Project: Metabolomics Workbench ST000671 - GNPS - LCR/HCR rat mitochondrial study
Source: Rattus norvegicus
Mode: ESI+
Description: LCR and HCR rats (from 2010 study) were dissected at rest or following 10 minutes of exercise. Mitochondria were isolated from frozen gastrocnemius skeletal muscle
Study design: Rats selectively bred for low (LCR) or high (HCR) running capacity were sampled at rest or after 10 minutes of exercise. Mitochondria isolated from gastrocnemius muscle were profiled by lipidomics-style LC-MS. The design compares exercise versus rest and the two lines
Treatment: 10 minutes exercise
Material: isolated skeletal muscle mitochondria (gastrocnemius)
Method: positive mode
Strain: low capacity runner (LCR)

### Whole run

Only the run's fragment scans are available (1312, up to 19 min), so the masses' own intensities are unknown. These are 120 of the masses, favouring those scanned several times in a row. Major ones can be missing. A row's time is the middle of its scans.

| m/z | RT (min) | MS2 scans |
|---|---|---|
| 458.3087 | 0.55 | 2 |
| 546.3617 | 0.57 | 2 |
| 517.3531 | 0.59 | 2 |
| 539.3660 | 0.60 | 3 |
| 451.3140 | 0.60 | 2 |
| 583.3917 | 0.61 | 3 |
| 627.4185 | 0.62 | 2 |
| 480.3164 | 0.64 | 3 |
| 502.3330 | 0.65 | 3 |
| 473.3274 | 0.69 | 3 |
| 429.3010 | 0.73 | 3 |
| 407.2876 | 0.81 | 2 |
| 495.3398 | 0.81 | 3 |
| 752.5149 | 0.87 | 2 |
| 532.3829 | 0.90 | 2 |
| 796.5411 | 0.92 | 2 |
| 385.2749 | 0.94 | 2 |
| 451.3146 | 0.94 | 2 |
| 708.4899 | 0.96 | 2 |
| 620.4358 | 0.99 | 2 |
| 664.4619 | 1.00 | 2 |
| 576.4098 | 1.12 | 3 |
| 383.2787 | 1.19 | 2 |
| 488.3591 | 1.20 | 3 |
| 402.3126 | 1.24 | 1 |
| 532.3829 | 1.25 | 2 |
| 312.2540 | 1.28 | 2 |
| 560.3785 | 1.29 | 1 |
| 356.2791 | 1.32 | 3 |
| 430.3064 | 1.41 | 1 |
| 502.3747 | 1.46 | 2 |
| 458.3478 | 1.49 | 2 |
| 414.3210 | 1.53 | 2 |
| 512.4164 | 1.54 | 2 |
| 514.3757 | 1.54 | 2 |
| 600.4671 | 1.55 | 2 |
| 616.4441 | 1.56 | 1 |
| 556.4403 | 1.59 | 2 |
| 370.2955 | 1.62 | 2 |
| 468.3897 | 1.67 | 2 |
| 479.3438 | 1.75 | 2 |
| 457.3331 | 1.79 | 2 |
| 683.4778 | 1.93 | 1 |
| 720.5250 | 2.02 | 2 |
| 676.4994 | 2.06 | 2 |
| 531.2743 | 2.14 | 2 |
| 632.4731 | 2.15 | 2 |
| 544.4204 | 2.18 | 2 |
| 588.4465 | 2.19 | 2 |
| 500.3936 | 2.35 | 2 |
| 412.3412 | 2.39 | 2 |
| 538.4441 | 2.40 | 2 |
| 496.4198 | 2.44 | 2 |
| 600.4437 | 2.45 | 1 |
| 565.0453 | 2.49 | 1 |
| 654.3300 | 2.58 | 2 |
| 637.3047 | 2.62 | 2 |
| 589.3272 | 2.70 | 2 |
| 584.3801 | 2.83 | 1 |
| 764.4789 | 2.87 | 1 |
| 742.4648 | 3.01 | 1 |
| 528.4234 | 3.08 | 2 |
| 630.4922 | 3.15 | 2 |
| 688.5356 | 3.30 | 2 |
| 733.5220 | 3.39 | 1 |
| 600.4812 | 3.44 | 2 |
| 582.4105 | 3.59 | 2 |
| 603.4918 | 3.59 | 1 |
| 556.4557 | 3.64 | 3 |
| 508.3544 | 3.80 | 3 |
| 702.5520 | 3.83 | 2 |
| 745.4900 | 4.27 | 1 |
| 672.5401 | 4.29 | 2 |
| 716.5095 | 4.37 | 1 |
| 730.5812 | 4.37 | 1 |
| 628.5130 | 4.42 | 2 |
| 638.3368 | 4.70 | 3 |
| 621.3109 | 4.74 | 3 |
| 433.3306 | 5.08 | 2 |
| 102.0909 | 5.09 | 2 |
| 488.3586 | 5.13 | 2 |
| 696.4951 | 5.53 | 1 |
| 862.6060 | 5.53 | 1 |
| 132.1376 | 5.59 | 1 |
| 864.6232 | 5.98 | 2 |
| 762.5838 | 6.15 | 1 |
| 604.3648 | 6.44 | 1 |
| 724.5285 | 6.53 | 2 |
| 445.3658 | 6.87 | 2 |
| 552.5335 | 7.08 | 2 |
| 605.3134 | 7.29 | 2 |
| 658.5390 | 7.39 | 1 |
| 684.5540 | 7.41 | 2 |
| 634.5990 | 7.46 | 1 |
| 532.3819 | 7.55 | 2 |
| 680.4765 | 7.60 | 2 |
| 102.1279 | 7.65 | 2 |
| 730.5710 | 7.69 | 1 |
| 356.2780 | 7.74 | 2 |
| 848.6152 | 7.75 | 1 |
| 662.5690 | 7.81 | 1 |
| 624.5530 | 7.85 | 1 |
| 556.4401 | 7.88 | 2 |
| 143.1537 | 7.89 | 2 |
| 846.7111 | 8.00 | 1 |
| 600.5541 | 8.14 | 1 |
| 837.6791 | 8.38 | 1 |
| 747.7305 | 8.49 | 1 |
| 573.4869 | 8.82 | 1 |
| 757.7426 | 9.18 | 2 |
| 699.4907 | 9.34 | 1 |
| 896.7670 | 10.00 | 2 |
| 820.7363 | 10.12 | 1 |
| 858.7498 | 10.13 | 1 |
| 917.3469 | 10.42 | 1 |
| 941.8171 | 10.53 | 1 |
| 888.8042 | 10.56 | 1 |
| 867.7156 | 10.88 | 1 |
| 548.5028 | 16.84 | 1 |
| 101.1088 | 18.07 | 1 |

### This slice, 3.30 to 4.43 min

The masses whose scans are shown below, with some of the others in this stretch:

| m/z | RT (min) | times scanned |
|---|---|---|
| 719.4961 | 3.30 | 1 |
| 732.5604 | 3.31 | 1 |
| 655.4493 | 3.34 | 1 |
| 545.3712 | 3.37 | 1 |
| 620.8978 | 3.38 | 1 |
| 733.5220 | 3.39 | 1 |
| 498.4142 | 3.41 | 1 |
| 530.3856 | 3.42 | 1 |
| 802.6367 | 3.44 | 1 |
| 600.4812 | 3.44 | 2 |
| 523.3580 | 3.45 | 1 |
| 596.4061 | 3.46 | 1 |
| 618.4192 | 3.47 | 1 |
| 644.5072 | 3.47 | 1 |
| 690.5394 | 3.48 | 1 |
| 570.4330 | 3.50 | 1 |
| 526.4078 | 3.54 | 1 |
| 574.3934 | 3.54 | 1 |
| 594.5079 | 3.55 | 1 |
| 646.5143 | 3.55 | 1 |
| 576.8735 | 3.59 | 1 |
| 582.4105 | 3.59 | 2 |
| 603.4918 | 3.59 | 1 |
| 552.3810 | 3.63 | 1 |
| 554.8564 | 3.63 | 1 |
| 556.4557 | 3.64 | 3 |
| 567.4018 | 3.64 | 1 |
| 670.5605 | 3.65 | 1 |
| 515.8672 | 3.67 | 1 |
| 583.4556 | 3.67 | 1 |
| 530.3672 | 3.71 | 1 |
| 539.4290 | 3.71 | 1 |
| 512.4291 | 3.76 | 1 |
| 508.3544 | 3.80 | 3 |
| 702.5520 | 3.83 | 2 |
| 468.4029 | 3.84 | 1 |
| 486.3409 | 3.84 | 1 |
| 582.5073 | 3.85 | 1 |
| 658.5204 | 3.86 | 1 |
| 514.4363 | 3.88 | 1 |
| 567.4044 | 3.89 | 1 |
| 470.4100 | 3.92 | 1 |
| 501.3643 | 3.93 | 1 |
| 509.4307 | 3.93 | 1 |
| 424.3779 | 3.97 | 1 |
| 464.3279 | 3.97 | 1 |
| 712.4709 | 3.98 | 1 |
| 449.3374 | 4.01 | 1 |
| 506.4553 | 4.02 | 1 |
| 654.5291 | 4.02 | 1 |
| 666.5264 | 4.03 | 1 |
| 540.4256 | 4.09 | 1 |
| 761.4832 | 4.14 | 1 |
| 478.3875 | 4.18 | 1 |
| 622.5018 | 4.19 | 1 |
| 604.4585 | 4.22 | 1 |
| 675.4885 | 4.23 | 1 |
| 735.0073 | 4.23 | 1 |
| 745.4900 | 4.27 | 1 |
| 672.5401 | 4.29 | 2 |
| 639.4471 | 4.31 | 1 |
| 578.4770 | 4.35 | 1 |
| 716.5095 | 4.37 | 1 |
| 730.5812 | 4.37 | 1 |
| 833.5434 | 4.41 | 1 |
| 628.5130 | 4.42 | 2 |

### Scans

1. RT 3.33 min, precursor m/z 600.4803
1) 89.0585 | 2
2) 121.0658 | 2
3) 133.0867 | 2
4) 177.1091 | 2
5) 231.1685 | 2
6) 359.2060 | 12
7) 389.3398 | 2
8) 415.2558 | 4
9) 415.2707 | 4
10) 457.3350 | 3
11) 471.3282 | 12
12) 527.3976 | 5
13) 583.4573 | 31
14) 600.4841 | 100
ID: Likely formula C34H62O7 ([M+NH4]+, ion C34H66NO7+). (p = 0.95). Class: Benzene and substituted derivatives.
Assigned peaks: 121.0658 = C8H9O+ | 359.2060 = C18H31O7+ | 415.2707 = C22H39O7+ loss of C12H27N | 527.3976 = C30H55O7+ loss of C4H11N | 583.4573 = C34H63O7+ loss of NH3 | 600.4841 = C34H66NO7+ precursor
Chance of each structure for C34H62O7 [M+NH4]+: CCCCCCCCOCCOCCOCCOCCOCCOCCOc1ccc(C(C)(C)CC(C)(C)C)cc1 (in silico): 10% | CC(C)(C)CC(C)(C)c1ccc(OCCOCCOCCOCCOCCOCCO)c(C(C)(C)CC(C)(C)C)c1 (in silico): 9% | not listed: 81%

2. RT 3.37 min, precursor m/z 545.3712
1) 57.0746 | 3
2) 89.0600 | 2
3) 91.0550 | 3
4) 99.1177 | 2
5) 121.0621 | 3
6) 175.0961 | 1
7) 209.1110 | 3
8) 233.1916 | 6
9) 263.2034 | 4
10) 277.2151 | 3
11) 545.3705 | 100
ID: Small ions: 99.1177 C7H15+, 91.0550 C7H7+, 89.0600 C4H9O2+. Often a marker: 91.0550 (benzyl or tropylium), 89.0600 (polyethylene glycol unit); isomers are possible.

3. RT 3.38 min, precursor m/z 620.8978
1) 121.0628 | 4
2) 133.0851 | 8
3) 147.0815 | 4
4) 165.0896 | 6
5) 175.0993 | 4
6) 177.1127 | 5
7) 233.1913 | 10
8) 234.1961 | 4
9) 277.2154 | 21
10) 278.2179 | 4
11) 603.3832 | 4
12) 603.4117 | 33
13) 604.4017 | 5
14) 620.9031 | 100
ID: No confident match or formula.

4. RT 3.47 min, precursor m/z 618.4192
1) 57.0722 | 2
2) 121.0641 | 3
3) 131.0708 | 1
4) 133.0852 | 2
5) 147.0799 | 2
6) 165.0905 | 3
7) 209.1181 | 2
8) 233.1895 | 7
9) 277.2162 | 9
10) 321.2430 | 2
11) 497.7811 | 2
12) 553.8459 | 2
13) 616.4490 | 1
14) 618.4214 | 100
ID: Likely formula C32H56O10 ([M+NH4]+, ion C32H60NO10+). (p = 0.88).
Assigned peaks: 121.0641 = C8H9O+ | 131.0708 = C6H11O3+ | 133.0852 = C6H13O3+ | 147.0799 = C10H11O+ | 165.0905 = C10H13O2+ | 209.1181 = C12H17O3+ | 233.1895 = C16H25O+ | 277.2162 = C18H29O2+ | 321.2430 = C20H33O3+ | 618.4214 = C32H60NO10+ precursor
Chance of each structure for C32H56O10 [M+NH4]+: CCCCCCCCc1ccc(OCCOCCOCCOCCOCCOCCOCCOCCC(=O)OC)cc1: 30% | COC(=O)CCOCCOCCOCCOCCOCCOCCOCCOc1ccc(C(C)(C)CC(C)(C)C)cc1 (in silico): 6% | CCCCCCCCc1ccc(OCCOCCOCCOCCOCCOCCOCCOCCOC(C)=O)cc1: 6% | not listed: 58%

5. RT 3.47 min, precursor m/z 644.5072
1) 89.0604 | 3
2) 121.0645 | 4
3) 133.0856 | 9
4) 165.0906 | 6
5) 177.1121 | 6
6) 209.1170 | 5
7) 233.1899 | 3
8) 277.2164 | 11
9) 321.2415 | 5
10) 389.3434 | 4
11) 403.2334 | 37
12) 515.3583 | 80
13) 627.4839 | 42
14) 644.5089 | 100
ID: Likely formula C36H66O8 ([M+NH4]+, ion C36H70NO8+). (p = 0.92). Class: Benzene and substituted derivatives.
Assigned peaks: 121.0645 = C8H9O+ | 165.0906 = C10H13O2+ | 209.1170 = C12H17O3+ | 277.2164 = C18H29O2+ | 321.2415 = C20H33O3+ | 403.2334 = C20H35O8+ | 515.3583 = C28H51O8+ loss of C8H19N | 627.4839 = C36H67O8+ loss of NH3 | 644.5089 = C36H70NO8+ precursor
Chance of each structure for C36H66O8 [M+NH4]+: CC(C)(C)CC(C)(C)c1ccc(OCCOCCOCCOCCOCCOCCOCCO)c(C(C)(C)CC(C)(C)C)c1 (in silico): 17% | CCCCCCCCOCCOCCOCCOCCOCCOCCOCCOc1ccc(C(C)(C)CC(C)(C)C)cc1 (in silico): 5% | not listed: 78%

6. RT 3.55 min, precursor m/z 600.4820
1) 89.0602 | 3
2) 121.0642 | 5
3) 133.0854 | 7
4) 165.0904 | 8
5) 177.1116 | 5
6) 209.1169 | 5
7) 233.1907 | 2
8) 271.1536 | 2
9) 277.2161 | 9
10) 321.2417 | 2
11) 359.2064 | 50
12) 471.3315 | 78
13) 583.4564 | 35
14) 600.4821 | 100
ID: Likely formula C34H62O7 ([M+NH4]+, ion C34H66NO7+). (p = 0.99). Class: Benzene and substituted derivatives.
Assigned peaks: 121.0642 = C8H9O+ | 165.0904 = C10H13O2+ | 209.1169 = C12H17O3+ | 277.2161 = C18H29O2+ | 359.2064 = C18H31O7+ | 471.3315 = C26H47O7+ loss of C8H19N | 583.4564 = C34H63O7+ loss of NH3 | 600.4821 = C34H66NO7+ precursor
Chance of each structure for C34H62O7 [M+NH4]+: CCCCCCCCOCCOCCOCCOCCOCCOCCOc1ccc(C(C)(C)CC(C)(C)C)cc1 (in silico): 10% | CC(C)(C)CC(C)(C)c1ccc(OCCOCCOCCOCCOCCOCCO)c(C(C)(C)CC(C)(C)C)c1 (in silico): 9% | not listed: 81%

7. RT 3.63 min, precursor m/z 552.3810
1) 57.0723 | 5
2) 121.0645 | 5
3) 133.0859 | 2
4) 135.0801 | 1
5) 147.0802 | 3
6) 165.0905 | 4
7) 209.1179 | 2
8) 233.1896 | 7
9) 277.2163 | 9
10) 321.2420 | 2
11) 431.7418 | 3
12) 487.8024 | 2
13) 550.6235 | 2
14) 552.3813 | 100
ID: Unknown.

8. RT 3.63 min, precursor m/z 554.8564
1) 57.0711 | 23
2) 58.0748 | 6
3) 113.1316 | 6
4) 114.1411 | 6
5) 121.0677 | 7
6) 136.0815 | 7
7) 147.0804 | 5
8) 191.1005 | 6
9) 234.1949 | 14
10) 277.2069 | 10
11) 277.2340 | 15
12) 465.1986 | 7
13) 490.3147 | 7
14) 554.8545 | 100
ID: Small ions: 113.1316 C8H17+, 57.0711 C4H9+.

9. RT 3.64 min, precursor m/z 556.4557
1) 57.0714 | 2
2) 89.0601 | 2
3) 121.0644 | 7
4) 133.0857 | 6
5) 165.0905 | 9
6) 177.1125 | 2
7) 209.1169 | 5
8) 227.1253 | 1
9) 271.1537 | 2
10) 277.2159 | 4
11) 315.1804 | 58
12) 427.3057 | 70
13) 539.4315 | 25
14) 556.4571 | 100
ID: Likely formula C32H58O6 ([M+NH4]+, ion C32H62NO6+). (p = 0.99). Class: Benzene and substituted derivatives.
Assigned peaks: 121.0644 = C8H9O+ | 165.0905 = C10H13O2+ | 209.1169 = C12H17O3+ | 277.2159 = C18H29O2+ | 315.1804 = C16H27O6+ | 427.3057 = C24H43O6+ loss of C8H19N | 539.4315 = C32H59O6+ loss of NH3 | 556.4571 = C32H62NO6+ precursor
Chance of each structure for C32H58O6 [M+NH4]+: CCCCCCCCOCCOCCOCCOCCOCCOc1ccc(C(C)(C)CC(C)(C)C)cc1 (in silico): 13% | CCCCC(CC)COCCOCCOCCOCCOCCOc1ccc(C(C)(C)CC(C)(C)C)cc1 (in silico): 6% | not listed: 81%

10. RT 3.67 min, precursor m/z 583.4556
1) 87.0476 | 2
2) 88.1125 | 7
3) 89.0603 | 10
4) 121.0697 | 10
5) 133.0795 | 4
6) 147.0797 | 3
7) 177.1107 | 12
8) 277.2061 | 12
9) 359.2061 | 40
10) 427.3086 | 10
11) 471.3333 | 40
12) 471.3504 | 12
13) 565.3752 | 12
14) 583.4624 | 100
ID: Small ions: 89.0603 C4H9O2+, 88.1125 C5H14N+. Often a marker: 89.0603 (polyethylene glycol unit); isomers are possible.

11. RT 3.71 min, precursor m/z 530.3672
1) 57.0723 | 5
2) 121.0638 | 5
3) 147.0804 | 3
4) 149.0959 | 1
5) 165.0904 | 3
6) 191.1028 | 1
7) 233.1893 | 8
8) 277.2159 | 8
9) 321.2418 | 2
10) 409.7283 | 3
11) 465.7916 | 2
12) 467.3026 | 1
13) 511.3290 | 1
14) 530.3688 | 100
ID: Likely formula C28H48O8 ([M+NH4]+, ion C28H52NO8+). (p = 0.70).
Assigned peaks: 121.0638 = C8H9O+ | 147.0804 = C10H11O+ | 149.0959 = C10H13O+ | 165.0904 = C10H13O2+ | 233.1893 = C16H25O+ | 277.2159 = C18H29O2+ | 321.2418 = C20H33O3+ | 467.3026 = C26H43O7+ | 530.3688 = C28H52NO8+ precursor

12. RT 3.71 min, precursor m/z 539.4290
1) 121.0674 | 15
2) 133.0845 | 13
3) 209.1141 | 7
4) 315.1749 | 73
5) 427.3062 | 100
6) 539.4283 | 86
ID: Elutes with scan 9, and the two masses fit one molecule, C32H58O6, as [M+NH4]+ there and [M+H]+ here. The ion is then C32H59O6+.

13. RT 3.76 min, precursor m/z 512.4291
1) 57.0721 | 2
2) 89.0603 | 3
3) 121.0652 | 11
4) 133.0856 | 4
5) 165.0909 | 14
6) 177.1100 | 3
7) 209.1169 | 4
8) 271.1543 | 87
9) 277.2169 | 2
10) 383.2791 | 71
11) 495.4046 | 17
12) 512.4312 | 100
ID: Likely formula C30H54O5 ([M+NH4]+, ion C30H58NO5+). (p = 0.99).
Assigned peaks: 121.0652 = C8H9O+ | 165.0909 = C10H13O2+ | 209.1169 = C12H17O3+ | 271.1543 = C14H23O5+ | 383.2791 = C22H39O5+ loss of C8H19N | 495.4046 = C30H55O5+ loss of NH3 | 512.4312 = C30H58NO5+ precursor
Chance of each structure for C30H54O5 [M+NH4]+: CCCCCCCCOCCOCCOCCOCCOc1ccc(C(C)(C)CC(C)(C)C)cc1 (in silico): 13% | not listed: 87%

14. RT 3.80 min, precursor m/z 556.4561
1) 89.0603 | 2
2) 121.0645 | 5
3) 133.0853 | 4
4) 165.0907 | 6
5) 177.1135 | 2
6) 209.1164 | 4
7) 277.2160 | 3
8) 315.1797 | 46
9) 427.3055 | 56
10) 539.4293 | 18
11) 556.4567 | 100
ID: Likely formula C32H58O6 ([M+NH4]+, ion C32H62NO6+). (p = 0.99). Class: Benzene and substituted derivatives.
Assigned peaks: 121.0645 = C8H9O+ | 165.0907 = C10H13O2+ | 209.1164 = C12H17O3+ | 277.2160 = C18H29O2+ | 315.1797 = C16H27O6+ | 427.3055 = C24H43O6+ loss of C8H19N | 539.4293 = C32H59O6+ loss of NH3 | 556.4567 = C32H62NO6+ precursor
Chance of each structure for C32H58O6 [M+NH4]+: CCCCCCCCOCCOCCOCCOCCOCCOc1ccc(C(C)(C)CC(C)(C)C)cc1 (in silico): 13% | CCCCC(CC)COCCOCCOCCOCCOCCOc1ccc(C(C)(C)CC(C)(C)C)cc1 (in silico): 6% | not listed: 81%

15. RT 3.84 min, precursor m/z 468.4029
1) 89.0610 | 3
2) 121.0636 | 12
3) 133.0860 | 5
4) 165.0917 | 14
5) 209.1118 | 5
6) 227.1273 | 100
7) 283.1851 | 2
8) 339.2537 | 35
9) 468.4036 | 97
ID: Tentative composition C28H54NO4+. (p = 0.81). Class: Benzene and substituted derivatives.
Assigned peaks: 165.0917 = C10H13O2+ | 227.1273 = C12H19O4+ | 339.2537 = C20H35O4+ loss of C8H19N | 468.4036 = C28H54NO4+ precursor

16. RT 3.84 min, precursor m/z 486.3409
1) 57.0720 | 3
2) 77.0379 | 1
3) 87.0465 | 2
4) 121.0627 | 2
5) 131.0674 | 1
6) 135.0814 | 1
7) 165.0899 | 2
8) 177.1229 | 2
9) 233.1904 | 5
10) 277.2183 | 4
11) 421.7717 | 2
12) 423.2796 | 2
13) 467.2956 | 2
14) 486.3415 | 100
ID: Tentative composition C26H48NO7+. A better scan would help confirm this.

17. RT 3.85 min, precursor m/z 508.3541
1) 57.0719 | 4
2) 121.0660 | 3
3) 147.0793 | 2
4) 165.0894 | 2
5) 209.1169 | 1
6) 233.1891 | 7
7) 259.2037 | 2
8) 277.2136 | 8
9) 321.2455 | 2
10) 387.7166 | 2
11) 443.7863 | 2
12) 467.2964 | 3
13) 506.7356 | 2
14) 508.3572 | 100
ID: Small ions: 121.0660 C8H9O+.

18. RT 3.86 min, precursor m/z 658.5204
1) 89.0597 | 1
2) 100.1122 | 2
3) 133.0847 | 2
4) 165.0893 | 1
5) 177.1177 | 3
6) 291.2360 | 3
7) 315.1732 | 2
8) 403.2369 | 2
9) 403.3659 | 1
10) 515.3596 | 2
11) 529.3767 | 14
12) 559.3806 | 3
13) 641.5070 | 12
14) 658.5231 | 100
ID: Small ions: 100.1122 C6H14N+, 89.0597 C4H9O2+.

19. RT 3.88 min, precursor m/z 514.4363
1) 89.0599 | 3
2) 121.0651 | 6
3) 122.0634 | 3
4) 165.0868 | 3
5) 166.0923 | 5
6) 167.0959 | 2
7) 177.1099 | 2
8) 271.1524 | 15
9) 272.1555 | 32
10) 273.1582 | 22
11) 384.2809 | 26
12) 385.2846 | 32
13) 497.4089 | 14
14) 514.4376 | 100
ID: Mass differences fit NH3 to 497.4089. Small ions: 89.0599 C4H9O2+.

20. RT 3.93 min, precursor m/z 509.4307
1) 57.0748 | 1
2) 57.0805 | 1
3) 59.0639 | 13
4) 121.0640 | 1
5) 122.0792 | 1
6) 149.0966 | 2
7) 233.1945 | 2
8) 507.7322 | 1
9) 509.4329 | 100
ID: Tentative composition C30H57N2O4+. Another ion of the same compound would help confirm this.

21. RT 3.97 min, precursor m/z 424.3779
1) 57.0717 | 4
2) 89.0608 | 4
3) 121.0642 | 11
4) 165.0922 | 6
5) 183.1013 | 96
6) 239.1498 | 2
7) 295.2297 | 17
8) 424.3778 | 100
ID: Tentative composition C26H50NO3+. (p = 0.66).
Assigned peaks: 121.0642 = C8H9O+ | 165.0922 = C10H13O2+ | 183.1013 = C10H15O3+ | 424.3778 = C26H50NO3+ precursor

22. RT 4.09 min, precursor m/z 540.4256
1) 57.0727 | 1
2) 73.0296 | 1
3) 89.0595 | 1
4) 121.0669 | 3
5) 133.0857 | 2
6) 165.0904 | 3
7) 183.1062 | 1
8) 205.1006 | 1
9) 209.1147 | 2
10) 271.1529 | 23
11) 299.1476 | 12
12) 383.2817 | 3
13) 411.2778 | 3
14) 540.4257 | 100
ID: Tentative composition C31H58NO6+. The call may need more than this one scan. (p = 0.62).
Assigned peaks: 73.0296 = C3H5O2+ | 165.0904 = C10H13O2+ | 205.1006 = C16H13+ | 271.1529 = C14H23O5+ | 299.1476 = C15H23O6+ | 383.2817 = C22H39O5+ loss of C9H19NO | 540.4257 = C31H58NO6+ precursor

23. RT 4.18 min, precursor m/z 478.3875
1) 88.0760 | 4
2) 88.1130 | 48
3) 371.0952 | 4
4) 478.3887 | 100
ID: Tentative composition C29H52NO4+. (p = 0.59).
Assigned peaks: 88.0760 = C4H10NO+ | 88.1130 = C5H14N+ | 478.3887 = C29H52NO4+ precursor

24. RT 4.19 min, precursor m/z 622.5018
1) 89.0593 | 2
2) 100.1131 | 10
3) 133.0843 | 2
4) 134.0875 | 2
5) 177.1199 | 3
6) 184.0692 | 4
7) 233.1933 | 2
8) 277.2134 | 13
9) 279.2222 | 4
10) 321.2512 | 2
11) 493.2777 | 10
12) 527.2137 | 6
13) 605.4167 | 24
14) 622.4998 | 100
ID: Small ions: 100.1131 C6H14N+, 89.0593 C4H9O2+.

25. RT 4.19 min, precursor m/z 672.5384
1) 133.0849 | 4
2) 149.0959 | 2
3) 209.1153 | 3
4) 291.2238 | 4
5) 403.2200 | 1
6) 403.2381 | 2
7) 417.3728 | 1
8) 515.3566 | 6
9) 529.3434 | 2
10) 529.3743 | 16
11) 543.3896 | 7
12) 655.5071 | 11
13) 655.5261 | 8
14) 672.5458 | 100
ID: Tentative composition C38H74NO8+. The call may need more than this one scan. (p = 0.65).
Assigned peaks: 149.0959 = C10H13O+ | 515.3566 = C28H51O8+ loss of C10H23N | 529.3743 = C29H53O8+ loss of C9H21N | 543.3896 = C30H55O8+ loss of C8H19N | 672.5458 = C38H74NO8+ precursor
Chance of each structure for C38H70O8 [M+NH4]+: CCCCCCCCCCCCCCCCCCc1ccc(OCCOCCOCCOCCOCCOCCOCCO)cc1: 12% | not listed: 88%

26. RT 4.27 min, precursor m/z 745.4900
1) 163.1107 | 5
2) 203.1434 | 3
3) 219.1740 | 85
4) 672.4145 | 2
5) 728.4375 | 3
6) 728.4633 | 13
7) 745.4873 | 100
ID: Tentatively CC(C)(C)c1cc(Cn2c(=O)n(Cc3cc(C(C)(C)C)c(O)c(C(C)(C)C)c3)c(=O)n(Cc3cc(C(C)(C)C)c(O)c(C(C)(C)C)c3)c2=O)ccc1O (C44H61N3O6, [M+NH4]+). (p = 0.67). Class: Benzene and substituted derivatives.
Assigned peaks: 203.1434 = C14H19O+ | 219.1740 = C15H23O+ | 728.4633 = C44H62N3O6+ loss of NH3 | 745.4873 = C44H65N4O6+ precursor
Chance of each structure for C44H61N3O6 [M+NH4]+: CC(C)(C)c1cc(Cn2c(=O)n(Cc3cc(C(C)(C)C)c(O)c(C(C)(C)C)c3)c(=O)n(Cc3cc(C(C)(C)C)c(O)c(C(C)(C)C)c3)c2=O)ccc1O: 67% | not listed: 33%

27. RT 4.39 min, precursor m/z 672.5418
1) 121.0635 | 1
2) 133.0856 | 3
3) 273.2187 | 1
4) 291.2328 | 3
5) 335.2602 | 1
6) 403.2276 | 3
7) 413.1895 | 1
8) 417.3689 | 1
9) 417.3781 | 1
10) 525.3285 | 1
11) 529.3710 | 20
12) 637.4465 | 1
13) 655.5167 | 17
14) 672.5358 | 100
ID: Ion C37H71N5NaO4+; neutral C37H71N5O4, RDBE 5; structure open.
Assigned peaks: 291.2328 = C19H31O2+ | 335.2602 = C21H35O3+ | 417.3781 = C22H49N4O3+ | 529.3710 = C28H50N4NaO4+ loss of C9H21N | 655.5167 = C37H68N4NaO4+ loss of NH3 | 672.5358 = C37H71N5NaO4+ precursor

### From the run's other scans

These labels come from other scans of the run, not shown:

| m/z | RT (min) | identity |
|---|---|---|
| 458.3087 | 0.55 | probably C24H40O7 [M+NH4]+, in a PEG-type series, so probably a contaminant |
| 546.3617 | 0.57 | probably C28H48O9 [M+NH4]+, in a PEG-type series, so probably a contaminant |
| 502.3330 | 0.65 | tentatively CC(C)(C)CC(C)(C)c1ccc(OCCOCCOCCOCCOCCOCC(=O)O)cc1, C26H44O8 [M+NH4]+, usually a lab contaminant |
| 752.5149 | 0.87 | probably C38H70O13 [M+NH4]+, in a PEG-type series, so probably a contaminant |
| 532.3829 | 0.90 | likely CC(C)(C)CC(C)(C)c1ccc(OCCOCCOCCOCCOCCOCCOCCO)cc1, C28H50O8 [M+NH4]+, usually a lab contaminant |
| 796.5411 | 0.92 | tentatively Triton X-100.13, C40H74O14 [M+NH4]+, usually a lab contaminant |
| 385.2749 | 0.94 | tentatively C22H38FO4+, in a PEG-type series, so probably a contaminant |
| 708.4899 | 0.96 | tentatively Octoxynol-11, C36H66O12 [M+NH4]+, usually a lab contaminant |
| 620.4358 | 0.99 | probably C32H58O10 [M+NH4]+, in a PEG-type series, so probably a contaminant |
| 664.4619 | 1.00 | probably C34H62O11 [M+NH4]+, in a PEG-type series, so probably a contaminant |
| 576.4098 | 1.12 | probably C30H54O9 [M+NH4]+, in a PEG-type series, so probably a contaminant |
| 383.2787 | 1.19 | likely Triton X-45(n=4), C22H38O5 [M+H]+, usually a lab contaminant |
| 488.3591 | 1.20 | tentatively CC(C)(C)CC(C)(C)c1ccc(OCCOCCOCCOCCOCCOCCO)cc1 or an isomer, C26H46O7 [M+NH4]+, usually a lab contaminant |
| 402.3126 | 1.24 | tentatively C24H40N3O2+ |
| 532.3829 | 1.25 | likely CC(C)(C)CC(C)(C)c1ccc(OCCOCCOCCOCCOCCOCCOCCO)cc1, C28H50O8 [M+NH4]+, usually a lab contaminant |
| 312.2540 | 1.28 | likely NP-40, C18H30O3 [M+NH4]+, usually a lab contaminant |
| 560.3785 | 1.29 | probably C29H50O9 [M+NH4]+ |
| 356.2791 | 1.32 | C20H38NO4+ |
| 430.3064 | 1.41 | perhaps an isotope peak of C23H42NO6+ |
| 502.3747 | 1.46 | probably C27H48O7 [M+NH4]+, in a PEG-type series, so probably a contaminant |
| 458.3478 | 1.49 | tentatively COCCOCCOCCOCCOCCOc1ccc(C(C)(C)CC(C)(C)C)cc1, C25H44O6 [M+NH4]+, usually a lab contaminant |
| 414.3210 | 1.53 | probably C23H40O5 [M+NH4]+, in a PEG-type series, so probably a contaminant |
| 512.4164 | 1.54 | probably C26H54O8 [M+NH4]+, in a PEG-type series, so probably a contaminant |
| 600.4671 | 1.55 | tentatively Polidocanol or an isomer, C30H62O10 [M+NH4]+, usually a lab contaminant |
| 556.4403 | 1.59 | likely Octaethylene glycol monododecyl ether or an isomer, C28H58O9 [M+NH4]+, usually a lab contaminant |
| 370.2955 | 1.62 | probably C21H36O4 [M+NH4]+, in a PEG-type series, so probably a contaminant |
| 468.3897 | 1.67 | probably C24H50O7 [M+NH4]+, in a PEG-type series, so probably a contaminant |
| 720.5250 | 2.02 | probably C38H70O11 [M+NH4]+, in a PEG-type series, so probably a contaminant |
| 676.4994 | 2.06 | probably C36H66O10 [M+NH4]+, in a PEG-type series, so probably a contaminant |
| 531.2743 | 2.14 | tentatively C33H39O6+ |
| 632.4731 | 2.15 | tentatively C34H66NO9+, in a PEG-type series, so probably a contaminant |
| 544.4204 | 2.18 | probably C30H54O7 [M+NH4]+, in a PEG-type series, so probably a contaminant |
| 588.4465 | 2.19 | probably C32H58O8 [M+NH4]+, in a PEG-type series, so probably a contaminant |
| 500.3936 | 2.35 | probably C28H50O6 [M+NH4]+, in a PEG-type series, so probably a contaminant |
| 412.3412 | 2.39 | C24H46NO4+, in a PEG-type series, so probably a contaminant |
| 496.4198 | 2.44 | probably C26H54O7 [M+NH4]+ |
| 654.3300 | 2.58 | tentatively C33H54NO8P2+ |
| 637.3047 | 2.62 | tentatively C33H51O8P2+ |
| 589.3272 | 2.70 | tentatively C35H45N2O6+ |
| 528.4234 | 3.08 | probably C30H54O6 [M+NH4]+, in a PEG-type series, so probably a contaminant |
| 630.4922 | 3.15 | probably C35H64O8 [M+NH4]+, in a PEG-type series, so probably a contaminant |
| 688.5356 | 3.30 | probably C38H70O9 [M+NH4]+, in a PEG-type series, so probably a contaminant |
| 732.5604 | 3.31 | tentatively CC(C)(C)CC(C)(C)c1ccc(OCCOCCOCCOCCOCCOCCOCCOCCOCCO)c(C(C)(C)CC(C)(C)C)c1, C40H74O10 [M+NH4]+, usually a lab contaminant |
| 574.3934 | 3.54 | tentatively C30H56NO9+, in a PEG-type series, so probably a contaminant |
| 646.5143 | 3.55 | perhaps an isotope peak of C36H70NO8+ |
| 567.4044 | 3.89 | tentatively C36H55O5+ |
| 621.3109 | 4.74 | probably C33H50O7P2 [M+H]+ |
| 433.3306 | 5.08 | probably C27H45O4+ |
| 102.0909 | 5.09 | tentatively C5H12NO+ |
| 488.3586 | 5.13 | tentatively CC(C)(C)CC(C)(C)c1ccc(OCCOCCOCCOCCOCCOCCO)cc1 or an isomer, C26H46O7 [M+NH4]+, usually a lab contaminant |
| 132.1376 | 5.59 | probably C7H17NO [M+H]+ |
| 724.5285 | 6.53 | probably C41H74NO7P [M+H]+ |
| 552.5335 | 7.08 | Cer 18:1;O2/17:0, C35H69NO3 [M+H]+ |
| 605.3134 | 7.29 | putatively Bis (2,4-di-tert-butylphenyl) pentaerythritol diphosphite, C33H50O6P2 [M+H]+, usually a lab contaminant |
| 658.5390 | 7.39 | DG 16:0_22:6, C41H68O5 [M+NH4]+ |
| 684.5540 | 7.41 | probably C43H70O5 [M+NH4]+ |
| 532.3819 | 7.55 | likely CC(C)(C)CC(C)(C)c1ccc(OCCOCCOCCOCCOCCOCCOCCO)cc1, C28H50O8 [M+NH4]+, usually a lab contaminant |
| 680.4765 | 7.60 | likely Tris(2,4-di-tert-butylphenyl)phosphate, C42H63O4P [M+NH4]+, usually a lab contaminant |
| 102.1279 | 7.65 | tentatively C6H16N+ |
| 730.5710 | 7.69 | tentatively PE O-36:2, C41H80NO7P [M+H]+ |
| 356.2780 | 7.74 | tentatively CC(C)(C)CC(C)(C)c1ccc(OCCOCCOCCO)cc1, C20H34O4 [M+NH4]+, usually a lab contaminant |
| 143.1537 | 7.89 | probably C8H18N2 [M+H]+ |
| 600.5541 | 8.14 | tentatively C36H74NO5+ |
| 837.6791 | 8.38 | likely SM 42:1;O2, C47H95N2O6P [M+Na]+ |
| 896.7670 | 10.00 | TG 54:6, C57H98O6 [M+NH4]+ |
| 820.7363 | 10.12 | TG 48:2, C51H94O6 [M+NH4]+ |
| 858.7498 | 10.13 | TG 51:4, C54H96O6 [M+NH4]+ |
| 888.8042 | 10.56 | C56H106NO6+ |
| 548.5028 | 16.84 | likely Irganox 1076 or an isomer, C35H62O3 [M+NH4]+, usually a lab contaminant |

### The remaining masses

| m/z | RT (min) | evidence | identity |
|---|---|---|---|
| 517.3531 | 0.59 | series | probably a PEG-type polymer or detergent, in a series 44.026 Da apart in neutral mass |
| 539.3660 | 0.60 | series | probably a PEG-type polymer or detergent, in a series 44.026 Da apart in neutral mass |
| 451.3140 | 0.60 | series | probably a PEG-type polymer or detergent, in a series 44.026 Da apart in neutral mass |
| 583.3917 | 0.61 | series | probably a PEG-type polymer or detergent, in a series 44.026 Da apart in neutral mass |
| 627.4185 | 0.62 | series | probably a PEG-type polymer or detergent, in a series 44.026 Da apart in neutral mass |
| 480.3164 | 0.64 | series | probably a PEG-type polymer or detergent, in a series 44.026 Da apart in neutral mass |
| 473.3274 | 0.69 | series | probably a PEG-type polymer or detergent, in a series 44.026 Da apart in neutral mass |
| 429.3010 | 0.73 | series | probably a PEG-type polymer or detergent, in a series 44.026 Da apart in neutral mass |
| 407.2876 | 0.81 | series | probably a PEG-type polymer or detergent, in a series 44.026 Da apart in neutral mass |
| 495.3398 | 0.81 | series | probably a PEG-type polymer or detergent, in a series 44.026 Da apart in neutral mass |
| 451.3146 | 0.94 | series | probably a PEG-type polymer or detergent, in a series 44.026 Da apart in neutral mass |
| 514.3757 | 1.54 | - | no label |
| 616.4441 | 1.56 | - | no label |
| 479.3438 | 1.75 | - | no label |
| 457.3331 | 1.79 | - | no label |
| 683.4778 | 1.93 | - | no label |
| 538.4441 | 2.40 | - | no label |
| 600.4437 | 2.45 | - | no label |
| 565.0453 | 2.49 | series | probably a PEG-type polymer or detergent, in a series 44.026 Da apart in neutral mass |
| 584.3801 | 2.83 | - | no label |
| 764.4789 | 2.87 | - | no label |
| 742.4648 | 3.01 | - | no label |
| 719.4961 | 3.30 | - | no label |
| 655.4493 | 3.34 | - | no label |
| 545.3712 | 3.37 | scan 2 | no label |
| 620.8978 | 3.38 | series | probably a PEG-type polymer or detergent, in a series 44.026 Da apart in neutral mass |
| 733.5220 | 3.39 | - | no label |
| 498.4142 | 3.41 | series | probably a PEG-type polymer or detergent, in a series 44.026 Da apart in neutral mass |
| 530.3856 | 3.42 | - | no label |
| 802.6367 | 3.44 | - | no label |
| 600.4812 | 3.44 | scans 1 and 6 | probably C34H62O7 [M+NH4]+, in a PEG-type series, so probably a contaminant |
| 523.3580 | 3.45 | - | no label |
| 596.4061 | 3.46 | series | probably a PEG-type polymer or detergent, in a series 44.026 Da apart in neutral mass |
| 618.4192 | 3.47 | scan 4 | probably C32H56O10 [M+NH4]+, in a PEG-type series, so probably a contaminant |
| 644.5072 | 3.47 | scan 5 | probably C36H66O8 [M+NH4]+, in a PEG-type series, so probably a contaminant |
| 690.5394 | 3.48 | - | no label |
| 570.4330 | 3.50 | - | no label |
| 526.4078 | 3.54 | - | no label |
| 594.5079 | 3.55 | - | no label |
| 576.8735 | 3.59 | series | probably a PEG-type polymer or detergent, in a series 44.026 Da apart in neutral mass |
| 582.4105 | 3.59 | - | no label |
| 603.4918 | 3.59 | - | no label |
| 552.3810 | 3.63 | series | probably a PEG-type polymer or detergent, in a series 44.026 Da apart in neutral mass |
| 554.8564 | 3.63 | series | probably a PEG-type polymer or detergent, in a series 44.026 Da apart in neutral mass |
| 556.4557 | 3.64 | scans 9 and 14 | probably C32H58O6 [M+NH4]+, in a PEG-type series, so probably a contaminant |
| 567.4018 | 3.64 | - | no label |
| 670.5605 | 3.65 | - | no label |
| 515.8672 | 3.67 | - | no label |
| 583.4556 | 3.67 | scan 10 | no label |
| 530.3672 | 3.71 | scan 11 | probably C28H48O8 [M+NH4]+, in a PEG-type series, so probably a contaminant |
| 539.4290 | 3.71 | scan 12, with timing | probably [M+H]+ of the molecule that gives 556.4557 (C32H58O6), in a PEG-type series, so probably a contaminant |
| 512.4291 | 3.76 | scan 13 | probably C30H54O5 [M+NH4]+, in a PEG-type series, so probably a contaminant |
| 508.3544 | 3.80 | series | probably a PEG-type polymer or detergent, in a series 44.026 Da apart in neutral mass |
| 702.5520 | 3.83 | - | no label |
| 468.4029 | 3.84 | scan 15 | tentatively C28H54NO4+, in a PEG-type series, so probably a contaminant |
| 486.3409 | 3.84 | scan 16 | tentatively C26H48NO7+, in a PEG-type series, so probably a contaminant |
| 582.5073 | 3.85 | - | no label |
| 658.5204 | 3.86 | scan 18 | no label |
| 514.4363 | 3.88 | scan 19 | no label |
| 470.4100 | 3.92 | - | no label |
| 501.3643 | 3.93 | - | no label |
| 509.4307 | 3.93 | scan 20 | tentatively C30H57N2O4+ |
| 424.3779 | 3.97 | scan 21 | tentatively C26H50NO3+, in a PEG-type series, so probably a contaminant |
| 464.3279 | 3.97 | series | probably a PEG-type polymer or detergent, in a series 44.026 Da apart in neutral mass |
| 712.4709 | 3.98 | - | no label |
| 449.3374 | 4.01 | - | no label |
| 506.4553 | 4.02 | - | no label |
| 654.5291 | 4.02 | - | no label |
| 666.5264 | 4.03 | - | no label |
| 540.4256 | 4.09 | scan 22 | tentatively C31H58NO6+ |
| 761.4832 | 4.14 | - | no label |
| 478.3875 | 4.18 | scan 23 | tentatively C29H52NO4+ |
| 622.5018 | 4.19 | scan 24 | no label |
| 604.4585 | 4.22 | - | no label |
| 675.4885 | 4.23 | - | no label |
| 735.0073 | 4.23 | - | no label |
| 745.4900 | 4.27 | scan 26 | tentatively CC(C)(C)c1cc(Cn2c(=O)n(Cc3cc(C(C)(C)C)c(O)c(C(C)(C)C)c3)c(=O)n(Cc3cc(C(C)(C)C)c(O)c(C(C)(C)C)c3)c2=O)ccc1O, C44H61N3O6 [M+NH4]+, usually a lab contaminant |
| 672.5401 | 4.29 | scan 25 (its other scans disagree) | tentatively C38H74NO8+ |
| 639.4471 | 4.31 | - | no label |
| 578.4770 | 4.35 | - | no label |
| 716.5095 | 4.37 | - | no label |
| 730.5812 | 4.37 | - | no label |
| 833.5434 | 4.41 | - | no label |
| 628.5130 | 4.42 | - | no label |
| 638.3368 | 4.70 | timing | probably [M+NH4]+ of the molecule that gives 621.3109 (C33H50O7P2) |
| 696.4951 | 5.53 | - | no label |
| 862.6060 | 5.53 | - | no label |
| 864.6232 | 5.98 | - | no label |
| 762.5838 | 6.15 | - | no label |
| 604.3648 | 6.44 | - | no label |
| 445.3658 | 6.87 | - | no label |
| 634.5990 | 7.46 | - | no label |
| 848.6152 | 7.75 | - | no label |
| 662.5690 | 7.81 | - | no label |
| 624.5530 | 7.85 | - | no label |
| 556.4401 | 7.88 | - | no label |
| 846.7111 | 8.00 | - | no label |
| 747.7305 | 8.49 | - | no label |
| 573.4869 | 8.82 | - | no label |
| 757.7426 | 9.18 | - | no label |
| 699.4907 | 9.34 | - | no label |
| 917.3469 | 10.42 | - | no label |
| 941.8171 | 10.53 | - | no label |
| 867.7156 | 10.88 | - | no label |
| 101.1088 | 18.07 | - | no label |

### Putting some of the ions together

- At 3.64 min, 2 masses probably come from one molecule, C32H58O6, in a PEG-type series, so probably a contaminant: 556.4557 [M+NH4]+ and 539.4290 [M+H]+.
- At 4.74 min, 2 masses probably come from one molecule, C33H50O7P2: 621.3109 [M+H]+ and 638.3368 [M+NH4]+.